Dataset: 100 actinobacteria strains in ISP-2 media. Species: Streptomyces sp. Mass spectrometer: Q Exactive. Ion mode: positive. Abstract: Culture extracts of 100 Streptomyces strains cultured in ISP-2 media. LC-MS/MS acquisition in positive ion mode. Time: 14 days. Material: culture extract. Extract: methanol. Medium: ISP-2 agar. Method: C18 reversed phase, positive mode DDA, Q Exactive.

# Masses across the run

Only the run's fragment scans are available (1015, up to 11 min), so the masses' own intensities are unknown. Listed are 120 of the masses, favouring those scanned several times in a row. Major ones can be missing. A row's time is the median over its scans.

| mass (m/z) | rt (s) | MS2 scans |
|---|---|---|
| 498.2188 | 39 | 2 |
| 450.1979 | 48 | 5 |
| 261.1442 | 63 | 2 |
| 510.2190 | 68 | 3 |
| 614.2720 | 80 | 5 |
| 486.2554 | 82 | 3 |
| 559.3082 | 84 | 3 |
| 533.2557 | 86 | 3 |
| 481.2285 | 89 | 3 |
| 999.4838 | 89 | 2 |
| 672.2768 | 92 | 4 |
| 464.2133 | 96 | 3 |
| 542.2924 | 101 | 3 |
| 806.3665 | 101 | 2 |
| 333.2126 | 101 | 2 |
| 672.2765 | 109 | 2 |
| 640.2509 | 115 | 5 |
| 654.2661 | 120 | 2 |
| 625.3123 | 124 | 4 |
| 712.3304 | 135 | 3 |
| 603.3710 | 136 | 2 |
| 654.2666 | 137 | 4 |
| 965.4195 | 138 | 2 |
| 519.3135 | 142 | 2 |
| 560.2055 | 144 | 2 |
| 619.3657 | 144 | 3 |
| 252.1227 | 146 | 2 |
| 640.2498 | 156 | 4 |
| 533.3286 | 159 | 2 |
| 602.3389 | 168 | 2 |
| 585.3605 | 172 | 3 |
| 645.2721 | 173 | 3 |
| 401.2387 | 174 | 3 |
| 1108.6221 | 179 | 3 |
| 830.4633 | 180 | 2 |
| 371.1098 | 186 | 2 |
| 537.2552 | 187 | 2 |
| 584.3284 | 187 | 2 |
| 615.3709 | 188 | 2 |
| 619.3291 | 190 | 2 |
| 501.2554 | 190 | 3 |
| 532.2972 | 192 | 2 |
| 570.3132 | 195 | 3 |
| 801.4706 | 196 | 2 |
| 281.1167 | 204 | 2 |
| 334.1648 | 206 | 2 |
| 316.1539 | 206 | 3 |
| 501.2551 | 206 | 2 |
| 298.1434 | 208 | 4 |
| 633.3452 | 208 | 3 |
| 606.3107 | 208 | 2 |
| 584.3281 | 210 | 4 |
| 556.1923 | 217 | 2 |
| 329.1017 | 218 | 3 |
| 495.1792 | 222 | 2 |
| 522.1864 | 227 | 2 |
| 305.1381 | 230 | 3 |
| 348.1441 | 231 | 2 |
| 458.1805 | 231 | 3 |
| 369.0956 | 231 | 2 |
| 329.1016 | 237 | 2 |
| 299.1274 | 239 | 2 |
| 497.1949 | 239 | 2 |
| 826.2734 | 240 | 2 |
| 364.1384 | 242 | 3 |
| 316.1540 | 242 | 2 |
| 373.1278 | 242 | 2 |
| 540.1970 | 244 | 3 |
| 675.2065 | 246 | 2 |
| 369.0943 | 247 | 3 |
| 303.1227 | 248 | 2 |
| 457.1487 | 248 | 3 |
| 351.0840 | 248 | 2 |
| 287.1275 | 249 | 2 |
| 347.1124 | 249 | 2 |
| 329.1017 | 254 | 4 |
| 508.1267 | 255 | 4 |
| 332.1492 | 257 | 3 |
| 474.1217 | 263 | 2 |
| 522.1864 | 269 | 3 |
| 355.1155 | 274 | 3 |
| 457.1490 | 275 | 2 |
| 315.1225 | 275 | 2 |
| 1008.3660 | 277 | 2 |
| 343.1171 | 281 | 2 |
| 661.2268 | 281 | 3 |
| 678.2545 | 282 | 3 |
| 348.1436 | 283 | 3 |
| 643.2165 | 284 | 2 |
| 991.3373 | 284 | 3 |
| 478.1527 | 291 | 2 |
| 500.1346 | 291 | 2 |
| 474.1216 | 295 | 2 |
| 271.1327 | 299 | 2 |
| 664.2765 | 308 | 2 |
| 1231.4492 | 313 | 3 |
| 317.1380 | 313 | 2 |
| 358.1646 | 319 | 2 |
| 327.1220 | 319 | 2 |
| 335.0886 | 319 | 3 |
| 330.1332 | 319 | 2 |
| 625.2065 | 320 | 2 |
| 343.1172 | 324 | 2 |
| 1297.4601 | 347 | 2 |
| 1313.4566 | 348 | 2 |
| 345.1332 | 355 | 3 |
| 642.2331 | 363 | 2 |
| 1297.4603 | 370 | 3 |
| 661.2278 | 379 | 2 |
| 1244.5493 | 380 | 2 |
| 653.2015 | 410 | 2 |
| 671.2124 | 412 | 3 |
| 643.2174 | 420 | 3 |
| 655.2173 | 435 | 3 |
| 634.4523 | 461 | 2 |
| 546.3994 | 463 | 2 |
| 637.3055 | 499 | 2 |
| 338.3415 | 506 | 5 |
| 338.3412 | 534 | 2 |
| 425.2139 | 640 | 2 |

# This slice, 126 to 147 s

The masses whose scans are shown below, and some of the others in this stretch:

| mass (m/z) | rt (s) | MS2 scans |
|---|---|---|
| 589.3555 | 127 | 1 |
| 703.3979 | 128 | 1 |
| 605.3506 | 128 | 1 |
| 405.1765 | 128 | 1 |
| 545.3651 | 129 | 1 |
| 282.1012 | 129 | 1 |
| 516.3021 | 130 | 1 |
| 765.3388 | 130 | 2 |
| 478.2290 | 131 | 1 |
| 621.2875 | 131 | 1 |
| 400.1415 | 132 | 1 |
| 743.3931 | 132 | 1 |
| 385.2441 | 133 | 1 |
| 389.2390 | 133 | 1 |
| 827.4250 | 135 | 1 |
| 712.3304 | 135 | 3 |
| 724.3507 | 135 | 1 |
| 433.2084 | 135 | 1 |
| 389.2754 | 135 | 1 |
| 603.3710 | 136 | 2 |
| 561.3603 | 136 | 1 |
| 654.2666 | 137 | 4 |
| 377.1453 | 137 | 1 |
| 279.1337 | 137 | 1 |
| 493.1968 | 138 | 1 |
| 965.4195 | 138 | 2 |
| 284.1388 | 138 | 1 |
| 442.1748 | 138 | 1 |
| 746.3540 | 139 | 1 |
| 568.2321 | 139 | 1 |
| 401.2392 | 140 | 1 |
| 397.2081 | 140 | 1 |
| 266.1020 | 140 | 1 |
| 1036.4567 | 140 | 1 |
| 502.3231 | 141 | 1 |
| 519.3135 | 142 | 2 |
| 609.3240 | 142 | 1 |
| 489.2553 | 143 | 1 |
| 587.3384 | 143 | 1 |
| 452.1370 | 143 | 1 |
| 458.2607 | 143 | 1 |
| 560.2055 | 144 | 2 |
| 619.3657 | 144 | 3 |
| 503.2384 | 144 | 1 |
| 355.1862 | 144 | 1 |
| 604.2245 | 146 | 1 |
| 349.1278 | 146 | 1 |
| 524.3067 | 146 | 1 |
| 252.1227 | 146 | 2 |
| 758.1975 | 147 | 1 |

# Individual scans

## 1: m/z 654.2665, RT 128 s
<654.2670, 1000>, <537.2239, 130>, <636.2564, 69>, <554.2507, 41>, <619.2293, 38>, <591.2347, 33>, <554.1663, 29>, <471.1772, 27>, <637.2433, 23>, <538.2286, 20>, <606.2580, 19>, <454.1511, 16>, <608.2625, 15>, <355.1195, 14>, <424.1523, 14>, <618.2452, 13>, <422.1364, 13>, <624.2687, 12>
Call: Mass differences fit H2O to 636.2564, H2O + NH3 to 619.2293, CH2O2 to 608.2625. Formula candidates: C33H40N3O11+ 0.19.

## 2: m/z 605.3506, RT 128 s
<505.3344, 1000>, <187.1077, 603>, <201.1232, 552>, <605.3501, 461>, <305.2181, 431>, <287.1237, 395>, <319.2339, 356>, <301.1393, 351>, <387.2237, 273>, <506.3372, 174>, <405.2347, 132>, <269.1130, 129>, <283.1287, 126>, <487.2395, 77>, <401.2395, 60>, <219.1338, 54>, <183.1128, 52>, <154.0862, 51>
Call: Tentatively NCCCCCN(O)C(=O)CCC(=O)NCCCCCN(O)C(=O)CCC(=O)NCCCCN(O)C(=O)CCC(=O)O or a related isomer (C26H48N6O10, [M+H]+). Class: Fatty Acyls.
Chance of each structure for C26H48N6O10 [M+H]+:
- NCCCCCN(O)C(=O)CCC(=O)NCCCCCN(O)C(=O)CCC(=O)NCCCCN(O)C(=O)CCC(=O)O 32%
- NCCCCCN(O)C(=O)CCC(=O)NCCCCN(O)C(=O)CCC(=O)NCCCCCN(O)C(=O)CCC(=O)O 16%
- NCCCCN(O)C(=O)CCC(=O)NCCCCCN(O)C(=O)CCC(=O)NCCCCCN(O)C(=O)CCC(=O)O 13%
- none of these 39%
Peak formulas, by exact mass:
- 154.0862 C8H12NO2+
- 183.1128 C9H15N2O2+
- 187.1077 C8H15N2O3+
- 201.1232 C9H17N2O3+
- 219.1338 C9H19N2O4+
- 269.1130 C12H17N2O5+
- 305.2181 C13H29N4O4+
- 319.2339 C14H31N4O4+
- 405.2347 C17H33N4O7+
- 487.2395 C21H35N4O9+
- 505.3344 C22H45N6O7+
- 605.3501 C26H49N6O10+ (precursor)

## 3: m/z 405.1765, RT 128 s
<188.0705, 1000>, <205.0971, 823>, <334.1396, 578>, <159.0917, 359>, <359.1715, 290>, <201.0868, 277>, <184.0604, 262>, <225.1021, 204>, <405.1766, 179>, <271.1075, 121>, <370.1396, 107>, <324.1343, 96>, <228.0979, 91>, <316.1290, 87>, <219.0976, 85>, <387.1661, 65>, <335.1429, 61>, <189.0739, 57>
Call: [M+H]+ of C19H24N4O6; probably CC(N)C(=O)NC(CCC(=O)NC(Cc1c[nH]c2ccccc12)C(=O)O)C(=O)O or a near isomer. Class: Carboxylic acids and derivatives.
Peak formulas, by exact mass:
- 159.0917 C10H11N2+
- 184.0604 C8H10NO4+
- 188.0705 C11H10NO2+
- 201.0868 C8H13N2O4+
- 205.0971 C11H13N2O2+
- 219.0976 C8H15N2O5+
- 225.1021 C14H13N2O+
- 228.0979 C9H14N3O4+
- 271.1075 C15H15N2O3+
- 316.1290 C16H18N3O4+ (C3H7NO2 lost)
- 324.1343 C18H18N3O3+
- 334.1396 C16H20N3O5+ (C3H5NO lost)
- 359.1715 C18H23N4O4+ (CH2O2 lost)
- 370.1396 C19H20N3O5+ (H2O + NH3 lost)
- 387.1661 C19H23N4O5+ (H2O lost)
- 405.1766 C19H25N4O6+ (precursor)

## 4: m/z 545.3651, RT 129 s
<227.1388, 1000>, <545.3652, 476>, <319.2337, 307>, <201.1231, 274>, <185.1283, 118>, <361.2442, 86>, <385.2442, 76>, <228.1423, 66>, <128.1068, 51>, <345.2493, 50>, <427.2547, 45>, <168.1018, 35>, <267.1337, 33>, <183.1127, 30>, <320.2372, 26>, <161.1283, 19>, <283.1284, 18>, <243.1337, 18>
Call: C25H49N6O7+; most likely C25H48N6O7 as [M+H]+. No structure assigned. Class: Fatty Acyls.
Chance of each structure for C25H48N6O7 [M+H]+:
- CC(=O)N(O)CCCCCNC(=O)CCC(=O)N(O)CCCCCNC(=O)CCC(=O)NCCCCCN 15%
- CC(=O)NCCCCCNC(=O)CCC(=O)N(O)CCCCCNC(=O)CCC(=O)N(O)CCCCCN 8%
- CC(=O)N(O)CCCCCNC(=O)CCC(=O)NCCCCCNC(=O)CCC(=O)N(O)CCCCCN 5%
- none of these 72%
Peak formulas, by exact mass:
- 128.1068 C7H14NO+
- 185.1283 C9H17N2O2+
- 201.1231 C9H17N2O3+
- 227.1388 C11H19N2O3+
- 319.2337 C14H31N4O4+
- 345.2493 C16H33N4O4+
- 361.2442 C16H33N4O5+
- 385.2442 C18H33N4O5+
- 427.2547 C20H35N4O6+
- 545.3652 C25H49N6O7+ (precursor)

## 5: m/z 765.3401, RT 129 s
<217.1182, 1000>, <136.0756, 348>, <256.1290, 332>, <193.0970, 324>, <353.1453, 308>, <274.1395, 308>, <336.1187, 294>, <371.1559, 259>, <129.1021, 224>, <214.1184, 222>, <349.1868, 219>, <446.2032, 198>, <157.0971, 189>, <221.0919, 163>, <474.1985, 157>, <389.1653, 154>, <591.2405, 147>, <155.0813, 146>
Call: Small ions: 157.0971 C7H13N2O2+, 155.0813 C7H11N2O2+, 136.0756 C8H10NO+, 129.1021 C6H13N2O+. Possible markers: 136.0756 (tyrosine immonium).

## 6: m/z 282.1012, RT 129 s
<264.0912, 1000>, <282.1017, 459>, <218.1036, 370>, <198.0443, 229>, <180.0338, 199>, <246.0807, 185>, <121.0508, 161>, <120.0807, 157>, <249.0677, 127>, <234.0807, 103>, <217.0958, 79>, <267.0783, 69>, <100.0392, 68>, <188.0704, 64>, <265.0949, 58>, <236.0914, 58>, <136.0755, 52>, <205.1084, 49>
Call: C11H16N5O2S+; most likely C11H15N5O2S as [M+H]+. No structure assigned. Class: Imidazopyrimidines.
Chance of each structure for C11H15N5O2S [M+H]+:
- CC(=CCNc1nc(S(C)=O)nc2nc[nH]c12)CO (in silico) 16%
- none of these 84%
Peak formulas, by exact mass:
- 100.0392 C4H6NO2+
- 120.0807 C8H10N+
- 121.0508 C5H5N4+
- 136.0755 C8H10NO+
- 180.0338 C6H6N5S+
- 198.0443 C6H8N5OS+ (C5H8O lost)
- 205.1084 C10H13N4O+ (CH3NOS lost)
- 218.1036 C10H12N5O+ (CH4OS lost)
- 234.0807 C10H12N5S+ (CH4O2 lost)
- 246.0807 C11H12N5S+ (2 H2O lost)
- 249.0677 C10H11N5OS+•
- 264.0912 C11H14N5OS+ (H2O lost)
- 282.1017 C11H16N5O2S+ (precursor)

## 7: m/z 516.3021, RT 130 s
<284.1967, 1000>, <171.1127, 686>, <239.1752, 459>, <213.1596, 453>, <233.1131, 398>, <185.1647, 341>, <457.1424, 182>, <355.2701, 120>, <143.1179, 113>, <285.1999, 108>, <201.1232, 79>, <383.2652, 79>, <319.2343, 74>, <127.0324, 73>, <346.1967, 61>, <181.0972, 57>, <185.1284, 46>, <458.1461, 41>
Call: Tentative composition C23H42N5O8+.
Peak formulas, by exact mass:
- 143.1179 C7H15N2O+
- 171.1127 C8H15N2O2+
- 181.0972 C9H13N2O2+
- 185.1284 C9H17N2O2+
- 185.1647 C10H21N2O+
- 201.1232 C9H17N2O3+
- 213.1596 C11H21N2O2+
- 233.1131 C9H17N2O5+
- 239.1752 C13H23N2O2+
- 284.1967 C14H26N3O3+
- 319.2343 C14H31N4O4+
- 346.1967 C15H28N3O6+
- 355.2701 C18H35N4O3+

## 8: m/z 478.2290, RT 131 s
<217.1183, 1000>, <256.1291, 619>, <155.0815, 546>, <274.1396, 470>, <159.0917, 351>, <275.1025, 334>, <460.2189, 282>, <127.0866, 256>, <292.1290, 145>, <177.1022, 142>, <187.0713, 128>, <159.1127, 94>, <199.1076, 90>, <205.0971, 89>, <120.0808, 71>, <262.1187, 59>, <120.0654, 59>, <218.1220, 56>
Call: C22H32N5O7+; most likely C22H31N5O7 as [M+H]+. No structure assigned. Class: Polypeptides.
Chance of each structure for C22H31N5O7 [M+H]+:
- CC(O)C(NC(=O)C1CCCN1C(=O)CNC(=O)C(Cc1ccccc1)NC(=O)CN)C(=O)O (in silico) 12%
- none of these 88%
Peak formulas, by exact mass:
- 120.0654 C4H10NO3+
- 120.0808 C8H10N+
- 127.0866 C6H11N2O+
- 155.0815 C7H11N2O2+
- 159.0917 C10H11N2+
- 159.1127 C7H15N2O2+
- 177.1022 C10H13N2O+
- 187.0713 C7H11N2O4+
- 199.1076 C9H15N2O3+
- 205.0971 C11H13N2O2+
- 217.1183 C9H17N2O4+
- 256.1291 C11H18N3O4+
- 262.1187 C13H16N3O3+
- 274.1396 C11H20N3O5+
- 275.1025 C14H15N2O4+
- 292.1290 C14H18N3O4+
- 460.2189 C22H30N5O6+ (H2O lost)

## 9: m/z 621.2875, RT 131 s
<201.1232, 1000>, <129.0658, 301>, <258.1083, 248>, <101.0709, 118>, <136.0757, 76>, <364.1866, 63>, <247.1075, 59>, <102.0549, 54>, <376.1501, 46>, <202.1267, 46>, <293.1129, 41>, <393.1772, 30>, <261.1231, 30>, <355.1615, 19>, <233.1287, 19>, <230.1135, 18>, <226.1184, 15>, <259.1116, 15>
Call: Small ions: 136.0757 C8H10NO+, 129.0658 C5H9N2O2+, 102.0549 C4H8NO2+, 101.0709 C4H9N2O+. Formula candidates: C28H41N6O10+ 0.13.

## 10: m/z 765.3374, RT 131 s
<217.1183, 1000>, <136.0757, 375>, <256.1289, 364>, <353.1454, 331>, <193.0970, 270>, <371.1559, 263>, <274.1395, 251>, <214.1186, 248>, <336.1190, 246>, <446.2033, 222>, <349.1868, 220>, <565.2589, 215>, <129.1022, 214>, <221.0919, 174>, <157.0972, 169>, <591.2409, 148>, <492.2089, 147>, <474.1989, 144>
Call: Small ions: 157.0972 C7H13N2O2+, 136.0757 C8H10NO+, 129.1022 C6H13N2O+. Possible markers: 136.0757 (tyrosine immonium).

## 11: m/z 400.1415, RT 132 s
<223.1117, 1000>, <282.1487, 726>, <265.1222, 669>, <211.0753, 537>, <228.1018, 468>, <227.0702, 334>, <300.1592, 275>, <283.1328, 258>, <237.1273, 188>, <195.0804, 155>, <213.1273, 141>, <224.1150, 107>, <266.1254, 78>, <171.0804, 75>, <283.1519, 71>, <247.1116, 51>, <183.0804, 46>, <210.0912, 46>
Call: Formula candidates: C21H23ClN3O3+ 0.56. Top candidate: [M+H]+ of C21H22ClN3O3. Under C21H23ClN3O3+: assigned ions: 300.1592 C18H22NO3+, 283.1328 C18H19O3+, 282.1487 C18H20NO2+, 265.1222 C18H17O2+, 247.1116 C18H15O+, 237.1273 C17H17O+, 228.1018 C14H14NO2+, 227.0702 C14H11O3+, 223.1117 C16H15O+, 213.1273 C15H17O+, 211.0753 C14H11O2+, 210.0912 C14H12NO+, 195.0804 C14H11O+, 183.0804 C13H11O+, 171.0804 C12H11O+.

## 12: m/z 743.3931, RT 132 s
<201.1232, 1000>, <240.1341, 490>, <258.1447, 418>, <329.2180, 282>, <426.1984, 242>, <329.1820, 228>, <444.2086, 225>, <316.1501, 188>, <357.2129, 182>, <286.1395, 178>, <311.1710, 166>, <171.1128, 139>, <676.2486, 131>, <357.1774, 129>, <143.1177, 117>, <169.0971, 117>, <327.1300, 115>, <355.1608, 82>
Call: Small ions: 171.1128 C8H15N2O2+, 169.0971 C8H13N2O2+, 143.1177 C7H15N2O+.

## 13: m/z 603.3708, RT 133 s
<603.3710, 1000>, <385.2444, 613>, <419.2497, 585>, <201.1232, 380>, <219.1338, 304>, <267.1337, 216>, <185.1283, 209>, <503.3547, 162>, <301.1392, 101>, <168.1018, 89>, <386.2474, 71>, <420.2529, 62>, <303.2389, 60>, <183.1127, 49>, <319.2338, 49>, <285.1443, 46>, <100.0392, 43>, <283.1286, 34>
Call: C27H51N6O9+; most likely C27H50N6O9 as [M+H]+. No structure assigned.
Chance of each structure for C27H50N6O9 [M+H]+:
- NCCCCCNC(=O)CCC(=O)N(O)CCCCCNC(=O)CCC(=O)N(O)CCCCCNC(=O)CCC(=O)O (in silico) 12%
- none of these 88%
Peak formulas, by exact mass:
- 100.0392 C4H6NO2+
- 168.1018 C9H14NO2+
- 183.1127 C9H15N2O2+
- 185.1283 C9H17N2O2+
- 201.1232 C9H17N2O3+
- 219.1338 C9H19N2O4+
- 267.1337 C13H19N2O4+
- 283.1286 C13H19N2O5+
- 303.2389 C14H31N4O3+
- 319.2338 C14H31N4O4+
- 419.2497 C18H35N4O7+
- 503.3547 C23H47N6O6+
- 603.3710 C27H51N6O9+ (precursor)

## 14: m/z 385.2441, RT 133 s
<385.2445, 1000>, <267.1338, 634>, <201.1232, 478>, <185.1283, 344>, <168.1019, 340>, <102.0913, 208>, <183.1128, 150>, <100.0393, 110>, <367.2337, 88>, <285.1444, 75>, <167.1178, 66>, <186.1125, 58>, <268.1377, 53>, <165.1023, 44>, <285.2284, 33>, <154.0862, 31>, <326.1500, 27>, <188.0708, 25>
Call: C18H33N4O5+; most likely C18H32N4O5 as [M+H]+. No structure assigned.
Peak formulas, by exact mass:
- 100.0393 C4H6NO2+
- 102.0913 C5H12NO+
- 154.0862 C8H12NO2+
- 165.1023 C9H13N2O+
- 167.1178 C9H15N2O+
- 168.1019 C9H14NO2+
- 183.1128 C9H15N2O2+
- 185.1283 C9H17N2O2+
- 186.1125 C9H16NO3+
- 201.1232 C9H17N2O3+
- 267.1338 C13H19N2O4+
- 285.1444 C13H21N2O5+
- 285.2284 C14H29N4O2+
- 367.2337 C18H31N4O4+ (H2O lost)
- 385.2445 C18H33N4O5+ (precursor)

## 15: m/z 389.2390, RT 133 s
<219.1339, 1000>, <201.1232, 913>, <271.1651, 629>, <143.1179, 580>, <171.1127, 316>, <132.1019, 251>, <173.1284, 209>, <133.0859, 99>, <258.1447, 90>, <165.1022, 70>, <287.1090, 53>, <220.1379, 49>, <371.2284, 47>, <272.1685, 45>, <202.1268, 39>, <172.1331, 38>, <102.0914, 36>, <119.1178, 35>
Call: C17H33N4O6+; most likely C17H32N4O6 as [M+H]+. No structure assigned. Class: Polypeptides.
Peak formulas, by exact mass:
- 132.1019 C6H14NO2+
- 133.0859 C6H13O3+
- 143.1179 C7H15N2O+
- 165.1022 C9H13N2O+
- 171.1127 C8H15N2O2+
- 173.1284 C8H17N2O2+
- 201.1232 C9H17N2O3+
- 219.1339 C9H19N2O4+
- 258.1447 C11H20N3O4+
- 271.1651 C13H23N2O4+
- 371.2284 C17H31N4O5+ (H2O lost)

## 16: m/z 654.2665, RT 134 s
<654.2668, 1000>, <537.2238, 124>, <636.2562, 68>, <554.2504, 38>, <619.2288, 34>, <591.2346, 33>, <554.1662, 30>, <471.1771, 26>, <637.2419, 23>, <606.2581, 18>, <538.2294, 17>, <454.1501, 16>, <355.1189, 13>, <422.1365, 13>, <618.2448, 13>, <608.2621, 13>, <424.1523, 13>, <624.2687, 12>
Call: Mass differences fit NH3 to 637.2419, H2O to 636.2562, H2O + NH3 to 619.2288, 2 H2O to 618.2448. Formula candidates: C33H40N3O11+ 0.19.

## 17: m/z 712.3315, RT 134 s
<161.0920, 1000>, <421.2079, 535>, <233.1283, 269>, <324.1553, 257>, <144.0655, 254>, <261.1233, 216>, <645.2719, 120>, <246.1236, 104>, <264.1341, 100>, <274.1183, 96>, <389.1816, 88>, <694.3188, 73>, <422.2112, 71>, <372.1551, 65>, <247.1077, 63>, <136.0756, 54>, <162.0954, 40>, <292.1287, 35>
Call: Small ions: 161.0920 C6H13N2O3+, 144.0655 C6H10NO3+, 136.0756 C8H10NO+.

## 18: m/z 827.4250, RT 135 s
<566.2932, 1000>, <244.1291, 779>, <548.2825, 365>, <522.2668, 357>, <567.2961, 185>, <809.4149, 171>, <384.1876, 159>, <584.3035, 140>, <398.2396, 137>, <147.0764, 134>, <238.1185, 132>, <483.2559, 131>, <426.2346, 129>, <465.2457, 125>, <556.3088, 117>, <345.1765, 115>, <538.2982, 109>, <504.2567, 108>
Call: Mass differences fit H2O to 809.4149. Small ions: 147.0764 C5H11N2O3+.

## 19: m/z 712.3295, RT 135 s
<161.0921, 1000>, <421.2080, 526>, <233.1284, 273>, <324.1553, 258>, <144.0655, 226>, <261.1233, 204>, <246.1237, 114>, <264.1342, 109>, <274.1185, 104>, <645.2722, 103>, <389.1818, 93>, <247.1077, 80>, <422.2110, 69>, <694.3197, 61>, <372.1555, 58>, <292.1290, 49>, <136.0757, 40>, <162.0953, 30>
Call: Small ions: 161.0921 C6H13N2O3+, 144.0655 C6H10NO3+. Formula candidates: C34H46N7O10+ 0.12.

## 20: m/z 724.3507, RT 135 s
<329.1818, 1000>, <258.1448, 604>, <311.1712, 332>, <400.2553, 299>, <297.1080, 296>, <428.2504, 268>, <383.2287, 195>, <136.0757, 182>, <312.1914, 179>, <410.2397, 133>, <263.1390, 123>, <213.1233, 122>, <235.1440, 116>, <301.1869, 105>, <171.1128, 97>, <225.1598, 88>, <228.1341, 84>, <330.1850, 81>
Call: Small ions: 171.1128 C8H15N2O2+, 136.0757 C8H10NO+. Possible markers: 136.0757 (tyrosine immonium). Formula candidates: C31H54N3O16+ 0.10.

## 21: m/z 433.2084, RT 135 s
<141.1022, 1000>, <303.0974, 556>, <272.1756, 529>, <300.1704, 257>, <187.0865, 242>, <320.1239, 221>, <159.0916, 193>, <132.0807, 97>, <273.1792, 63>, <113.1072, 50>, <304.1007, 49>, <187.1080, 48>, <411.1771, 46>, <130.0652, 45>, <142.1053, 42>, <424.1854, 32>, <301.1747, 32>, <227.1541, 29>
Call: Tentative composition C21H29N4O6+.
Chance of each structure for C21H28N4O6 [M+H]+:
- CC(C)CC(N)C(=O)NC(Cc1c[nH]c2ccccc12)C(=O)NC(CC(=O)O)C(=O)O 29%
- CCC(C)C(NC(=O)C(N)Cc1c[nH]c2ccccc12)C(=O)NC(CC(=O)O)C(=O)O 14%
- CC(C)CC(NC(=O)C(N)Cc1c[nH]c2ccccc12)C(=O)NC(CC(=O)O)C(=O)O 9%
- CCC(C)C(N)C(=O)NC(Cc1c[nH]c2ccccc12)C(=O)NC(CC(=O)O)C(=O)O 5%
- CCC(C)C(NC(=O)C(N)CC(=O)O)C(=O)NC(Cc1c[nH]c2ccccc12)C(=O)O 4%
- none of these 39%
Peak formulas, by exact mass:
- 113.1072 C6H13N2+
- 130.0652 C9H8N+
- 132.0807 C9H10N+
- 141.1022 C7H13N2O+
- 159.0916 C10H11N2+
- 187.0865 C11H11N2O+
- 187.1080 C8H15N2O3+
- 272.1756 C16H22N3O+
- 300.1704 C17H22N3O2+
- 303.0974 C15H15N2O5+
- 320.1239 C15H18N3O5+

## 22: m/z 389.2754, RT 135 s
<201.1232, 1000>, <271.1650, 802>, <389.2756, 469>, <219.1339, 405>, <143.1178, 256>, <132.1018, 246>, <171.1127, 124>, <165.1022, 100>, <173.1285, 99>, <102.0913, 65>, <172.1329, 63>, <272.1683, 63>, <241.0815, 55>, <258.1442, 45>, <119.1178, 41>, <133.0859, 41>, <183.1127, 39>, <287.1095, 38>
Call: C18H37N4O5+; most likely C18H36N4O5 as [M+H]+. No structure assigned. Class: Fatty Acyls.
Chance of each structure for C18H36N4O5 [M+H]+:
- CCCC(=O)N(O)CCCCCNC(=O)CCC(=O)N(O)CCCCCN 50%
- none of these 50%
Peak formulas, by exact mass:
- 102.0913 C5H12NO+
- 119.1178 C5H15N2O+
- 132.1018 C6H14NO2+
- 143.1178 C7H15N2O+
- 165.1022 C9H13N2O+
- 171.1127 C8H15N2O2+
- 172.1329 C9H18NO2+
- 173.1285 C8H17N2O2+
- 201.1232 C9H17N2O3+
- 219.1339 C9H19N2O4+
- 258.1442 C11H20N3O4+
- 271.1650 C13H23N2O4+
- 389.2756 C18H37N4O5+ (precursor)

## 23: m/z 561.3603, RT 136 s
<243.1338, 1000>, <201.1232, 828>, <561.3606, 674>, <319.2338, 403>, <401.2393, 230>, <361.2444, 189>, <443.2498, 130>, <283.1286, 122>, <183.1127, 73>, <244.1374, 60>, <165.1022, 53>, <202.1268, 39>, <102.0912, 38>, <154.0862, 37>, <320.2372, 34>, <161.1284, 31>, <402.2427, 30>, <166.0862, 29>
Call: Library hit: deferoxamine; C25H48N6O8; [M+H]+; CC(=O)N(O)CCCCCNC(=O)CCC(=O)N(O)CCCCCNC(=O)CCC(=O)N(O)CCCCCN. (Organic acids and derivatives > Carboxylic acids and derivatives).
Peak formulas, by exact mass:
- 102.0912 C5H12NO+
- 154.0862 C8H12NO2+
- 165.1022 C9H13N2O+
- 166.0862 C9H12NO2+
- 183.1127 C9H15N2O2+
- 201.1232 C9H17N2O3+
- 243.1338 C11H19N2O4+ from *C(=O)CCC(=O)NCCCCCN(O)C(C)=O
- 283.1286 C13H19N2O5+
- 319.2338 C14H31N4O4+ from *N(O)CCCCCNC(=O)CCC(=O)N(O)CCCCCN
- 361.2444 C16H33N4O5+
- 401.2393 C18H33N4O6+
- 443.2498 C20H35N4O7+
- 561.3606 C25H49N6O8+ (precursor)

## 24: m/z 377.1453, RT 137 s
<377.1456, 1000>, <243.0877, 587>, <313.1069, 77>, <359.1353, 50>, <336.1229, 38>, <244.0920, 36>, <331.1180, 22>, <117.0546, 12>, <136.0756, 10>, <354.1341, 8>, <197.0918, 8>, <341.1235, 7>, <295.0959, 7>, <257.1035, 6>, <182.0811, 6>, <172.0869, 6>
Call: Likely Riboflavin, Cc1cc2nc3c(=O)[nH]c(=O)nc-3n(CC(O)C(O)C(O)CO)c2cc1C (C17H20N4O6, [M+H]+). Class: Pteridines and derivatives.
Chance of each structure for C17H20N4O6 [M+H]+:
- Riboflavin, Cc1cc2nc3c(=O)[nH]c(=O)nc-3n(CC(O)C(O)C(O)CO)c2cc1C 89%
- none of these 11%
Peak formulas, by exact mass:
- 243.0877 C12H11N4O2+ from *n1c2nc(=O)[nH]c(=O)c-2nc2cc(C)c(C)cc21
- 359.1353 C17H19N4O5+ (H2O lost)
- 377.1456 C17H21N4O6+ (precursor)

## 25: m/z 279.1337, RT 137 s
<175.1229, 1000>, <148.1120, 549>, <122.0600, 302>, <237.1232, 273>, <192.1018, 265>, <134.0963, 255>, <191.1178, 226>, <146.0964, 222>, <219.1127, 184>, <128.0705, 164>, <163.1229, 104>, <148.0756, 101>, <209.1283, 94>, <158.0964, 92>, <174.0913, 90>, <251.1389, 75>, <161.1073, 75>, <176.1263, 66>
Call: Tentative composition C14H19N2O4+.
Peak formulas, by exact mass:
- 122.0600 C7H8NO+
- 128.0705 C6H10NO2+
- 134.0963 C9H12N+
- 146.0964 C10H12N+
- 148.0756 C9H10NO+
- 148.1120 C10H14N+
- 158.0964 C11H12N+
- 161.1073 C10H13N2+
- 163.1229 C10H15N2+
- 174.0913 C11H12NO+
- 175.1229 C11H15N2+
- 191.1178 C11H15N2O+ (C3H4O3 lost)
- 192.1018 C11H14NO2+ (C3H5NO2 lost)
- 209.1283 C11H17N2O2+ (C3H2O2 lost)
- 219.1127 C12H15N2O2+ (C2H4O2 lost)
- 237.1232 C12H17N2O3+ (C2H2O lost)
- 251.1389 C13H19N2O3+ (CO lost)

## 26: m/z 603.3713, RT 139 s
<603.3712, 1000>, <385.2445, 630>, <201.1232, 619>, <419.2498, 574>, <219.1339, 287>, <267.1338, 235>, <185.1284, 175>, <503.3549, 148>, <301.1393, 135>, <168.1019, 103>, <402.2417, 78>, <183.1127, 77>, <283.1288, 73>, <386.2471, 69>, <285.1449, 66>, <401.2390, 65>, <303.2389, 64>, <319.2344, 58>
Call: C27H51N6O9+; most likely C27H50N6O9 as [M+H]+. No structure assigned.
Chance of each structure for C27H50N6O9 [M+H]+:
- NCCCCCNC(=O)CCC(=O)N(O)CCCCCNC(=O)CCC(=O)N(O)CCCCCNC(=O)CCC(=O)O (in silico) 12%
- none of these 88%
Peak formulas, by exact mass:
- 168.1019 C9H14NO2+
- 183.1127 C9H15N2O2+
- 185.1284 C9H17N2O2+
- 201.1232 C9H17N2O3+
- 219.1339 C9H19N2O4+
- 267.1338 C13H19N2O4+
- 303.2389 C14H31N4O3+
- 319.2344 C14H31N4O4+
- 401.2390 C18H33N4O6+
- 419.2498 C18H35N4O7+
- 503.3549 C23H47N6O6+
- 603.3712 C27H51N6O9+ (precursor)

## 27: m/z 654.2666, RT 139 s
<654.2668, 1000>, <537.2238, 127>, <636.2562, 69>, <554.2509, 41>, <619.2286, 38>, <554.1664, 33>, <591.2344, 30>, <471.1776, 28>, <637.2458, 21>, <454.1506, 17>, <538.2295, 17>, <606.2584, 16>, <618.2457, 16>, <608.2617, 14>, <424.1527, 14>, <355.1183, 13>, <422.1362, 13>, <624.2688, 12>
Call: Mass differences fit H2O to 636.2562, H2O + NH3 to 619.2286, 2 H2O to 618.2457, CH2O2 to 608.2617.

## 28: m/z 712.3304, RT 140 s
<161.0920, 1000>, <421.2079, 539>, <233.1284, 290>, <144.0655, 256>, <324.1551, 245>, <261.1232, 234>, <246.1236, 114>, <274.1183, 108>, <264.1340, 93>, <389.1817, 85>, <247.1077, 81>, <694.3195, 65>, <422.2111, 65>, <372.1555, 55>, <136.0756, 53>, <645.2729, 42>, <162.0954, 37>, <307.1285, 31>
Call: Small ions: 161.0920 C6H13N2O3+, 144.0655 C6H10NO3+, 136.0756 C8H10NO+.

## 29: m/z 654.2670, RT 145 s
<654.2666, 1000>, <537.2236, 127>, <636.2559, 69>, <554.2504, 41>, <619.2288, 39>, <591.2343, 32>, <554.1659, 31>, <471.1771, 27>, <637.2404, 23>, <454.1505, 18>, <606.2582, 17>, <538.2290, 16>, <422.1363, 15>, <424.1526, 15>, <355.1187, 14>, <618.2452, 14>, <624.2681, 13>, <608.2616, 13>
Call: Mass differences fit NH3 to 637.2404, H2O to 636.2559, H2O + NH3 to 619.2288, 2 H2O to 618.2452. Formula candidates: C33H40N3O11+ 0.15.

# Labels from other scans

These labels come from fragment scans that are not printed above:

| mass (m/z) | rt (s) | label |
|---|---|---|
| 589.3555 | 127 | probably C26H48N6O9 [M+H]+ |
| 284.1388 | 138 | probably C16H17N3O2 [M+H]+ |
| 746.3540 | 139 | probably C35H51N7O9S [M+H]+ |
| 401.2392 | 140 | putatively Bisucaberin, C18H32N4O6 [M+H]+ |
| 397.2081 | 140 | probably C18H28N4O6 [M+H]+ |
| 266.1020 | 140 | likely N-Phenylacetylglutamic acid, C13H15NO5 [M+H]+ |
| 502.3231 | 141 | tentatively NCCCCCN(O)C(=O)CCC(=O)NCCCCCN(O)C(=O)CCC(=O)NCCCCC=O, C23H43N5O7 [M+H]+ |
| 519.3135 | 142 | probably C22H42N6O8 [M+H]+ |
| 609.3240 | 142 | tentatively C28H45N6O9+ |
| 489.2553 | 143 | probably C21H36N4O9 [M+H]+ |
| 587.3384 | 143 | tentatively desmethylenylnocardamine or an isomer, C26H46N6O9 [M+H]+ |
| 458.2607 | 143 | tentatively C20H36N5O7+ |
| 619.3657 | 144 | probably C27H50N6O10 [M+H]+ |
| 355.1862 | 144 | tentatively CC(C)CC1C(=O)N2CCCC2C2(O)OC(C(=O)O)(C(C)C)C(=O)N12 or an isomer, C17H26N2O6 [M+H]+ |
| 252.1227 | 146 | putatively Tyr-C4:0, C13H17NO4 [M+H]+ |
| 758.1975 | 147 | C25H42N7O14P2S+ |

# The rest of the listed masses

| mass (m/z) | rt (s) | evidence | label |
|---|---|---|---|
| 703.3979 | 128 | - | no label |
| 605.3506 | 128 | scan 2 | tentatively NCCCCCN(O)C(=O)CCC(=O)NCCCCCN(O)C(=O)CCC(=O)NCCCCN(O)C(=O)CCC(=O)O or an isomer, C26H48N6O10 [M+H]+ |
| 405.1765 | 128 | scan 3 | likely CC(N)C(=O)NC(CCC(=O)NC(Cc1c[nH]c2ccccc12)C(=O)O)C(=O)O or an isomer, C19H24N4O6 [M+H]+ |
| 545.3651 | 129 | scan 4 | probably C25H48N6O7 [M+H]+ |
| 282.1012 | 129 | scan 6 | probably C11H15N5O2S [M+H]+ |
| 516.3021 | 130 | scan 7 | tentatively C23H42N5O8+ |
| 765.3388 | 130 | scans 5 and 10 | no label |
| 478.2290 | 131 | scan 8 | probably C22H31N5O7 [M+H]+ |
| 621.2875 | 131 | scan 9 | no label |
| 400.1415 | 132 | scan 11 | no label |
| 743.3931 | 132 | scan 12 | no label |
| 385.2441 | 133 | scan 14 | probably C18H32N4O5 [M+H]+ |
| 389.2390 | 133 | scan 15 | probably C17H32N4O6 [M+H]+ |
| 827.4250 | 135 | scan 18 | no label |
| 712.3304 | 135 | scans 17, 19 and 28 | no label |
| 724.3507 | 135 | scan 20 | no label |
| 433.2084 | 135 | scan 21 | tentatively C21H29N4O6+ |
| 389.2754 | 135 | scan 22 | probably C18H36N4O5 [M+H]+ |
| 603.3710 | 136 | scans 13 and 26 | probably C27H50N6O9 [M+H]+ |
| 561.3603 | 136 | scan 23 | putatively deferoxamine, C25H48N6O8 [M+H]+ |
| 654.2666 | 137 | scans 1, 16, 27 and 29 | no label |
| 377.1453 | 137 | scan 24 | likely Riboflavin, C17H20N4O6 [M+H]+ |
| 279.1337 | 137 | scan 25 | tentatively C14H19N2O4+ |
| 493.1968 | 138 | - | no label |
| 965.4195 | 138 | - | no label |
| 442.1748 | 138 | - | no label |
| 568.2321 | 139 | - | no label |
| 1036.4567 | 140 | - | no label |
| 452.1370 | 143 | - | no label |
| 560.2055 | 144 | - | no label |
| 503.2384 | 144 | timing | probably [2M+H]+ of the molecule that gives 252.1227 (putatively Tyr-C4:0) |
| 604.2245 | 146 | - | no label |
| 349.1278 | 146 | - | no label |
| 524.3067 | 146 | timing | probably [M+Na]+ of the molecule that gives 502.3231 (C23H43N5O7) |

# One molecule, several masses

- At 141 s, 2 masses probably come from one molecule, tentatively NCCCCCN(O)C(=O)CCC(=O)NCCCCCN(O)C(=O)CCC(=O)NCCCCC=O (C23H43N5O7): 502.3231 [M+H]+ and 524.3067 [M+Na]+.
- At 146 s, 2 masses probably come from one molecule, putatively Tyr-C4:0 (C13H17NO4): 252.1227 [M+H]+ and 503.2384 [2M+H]+.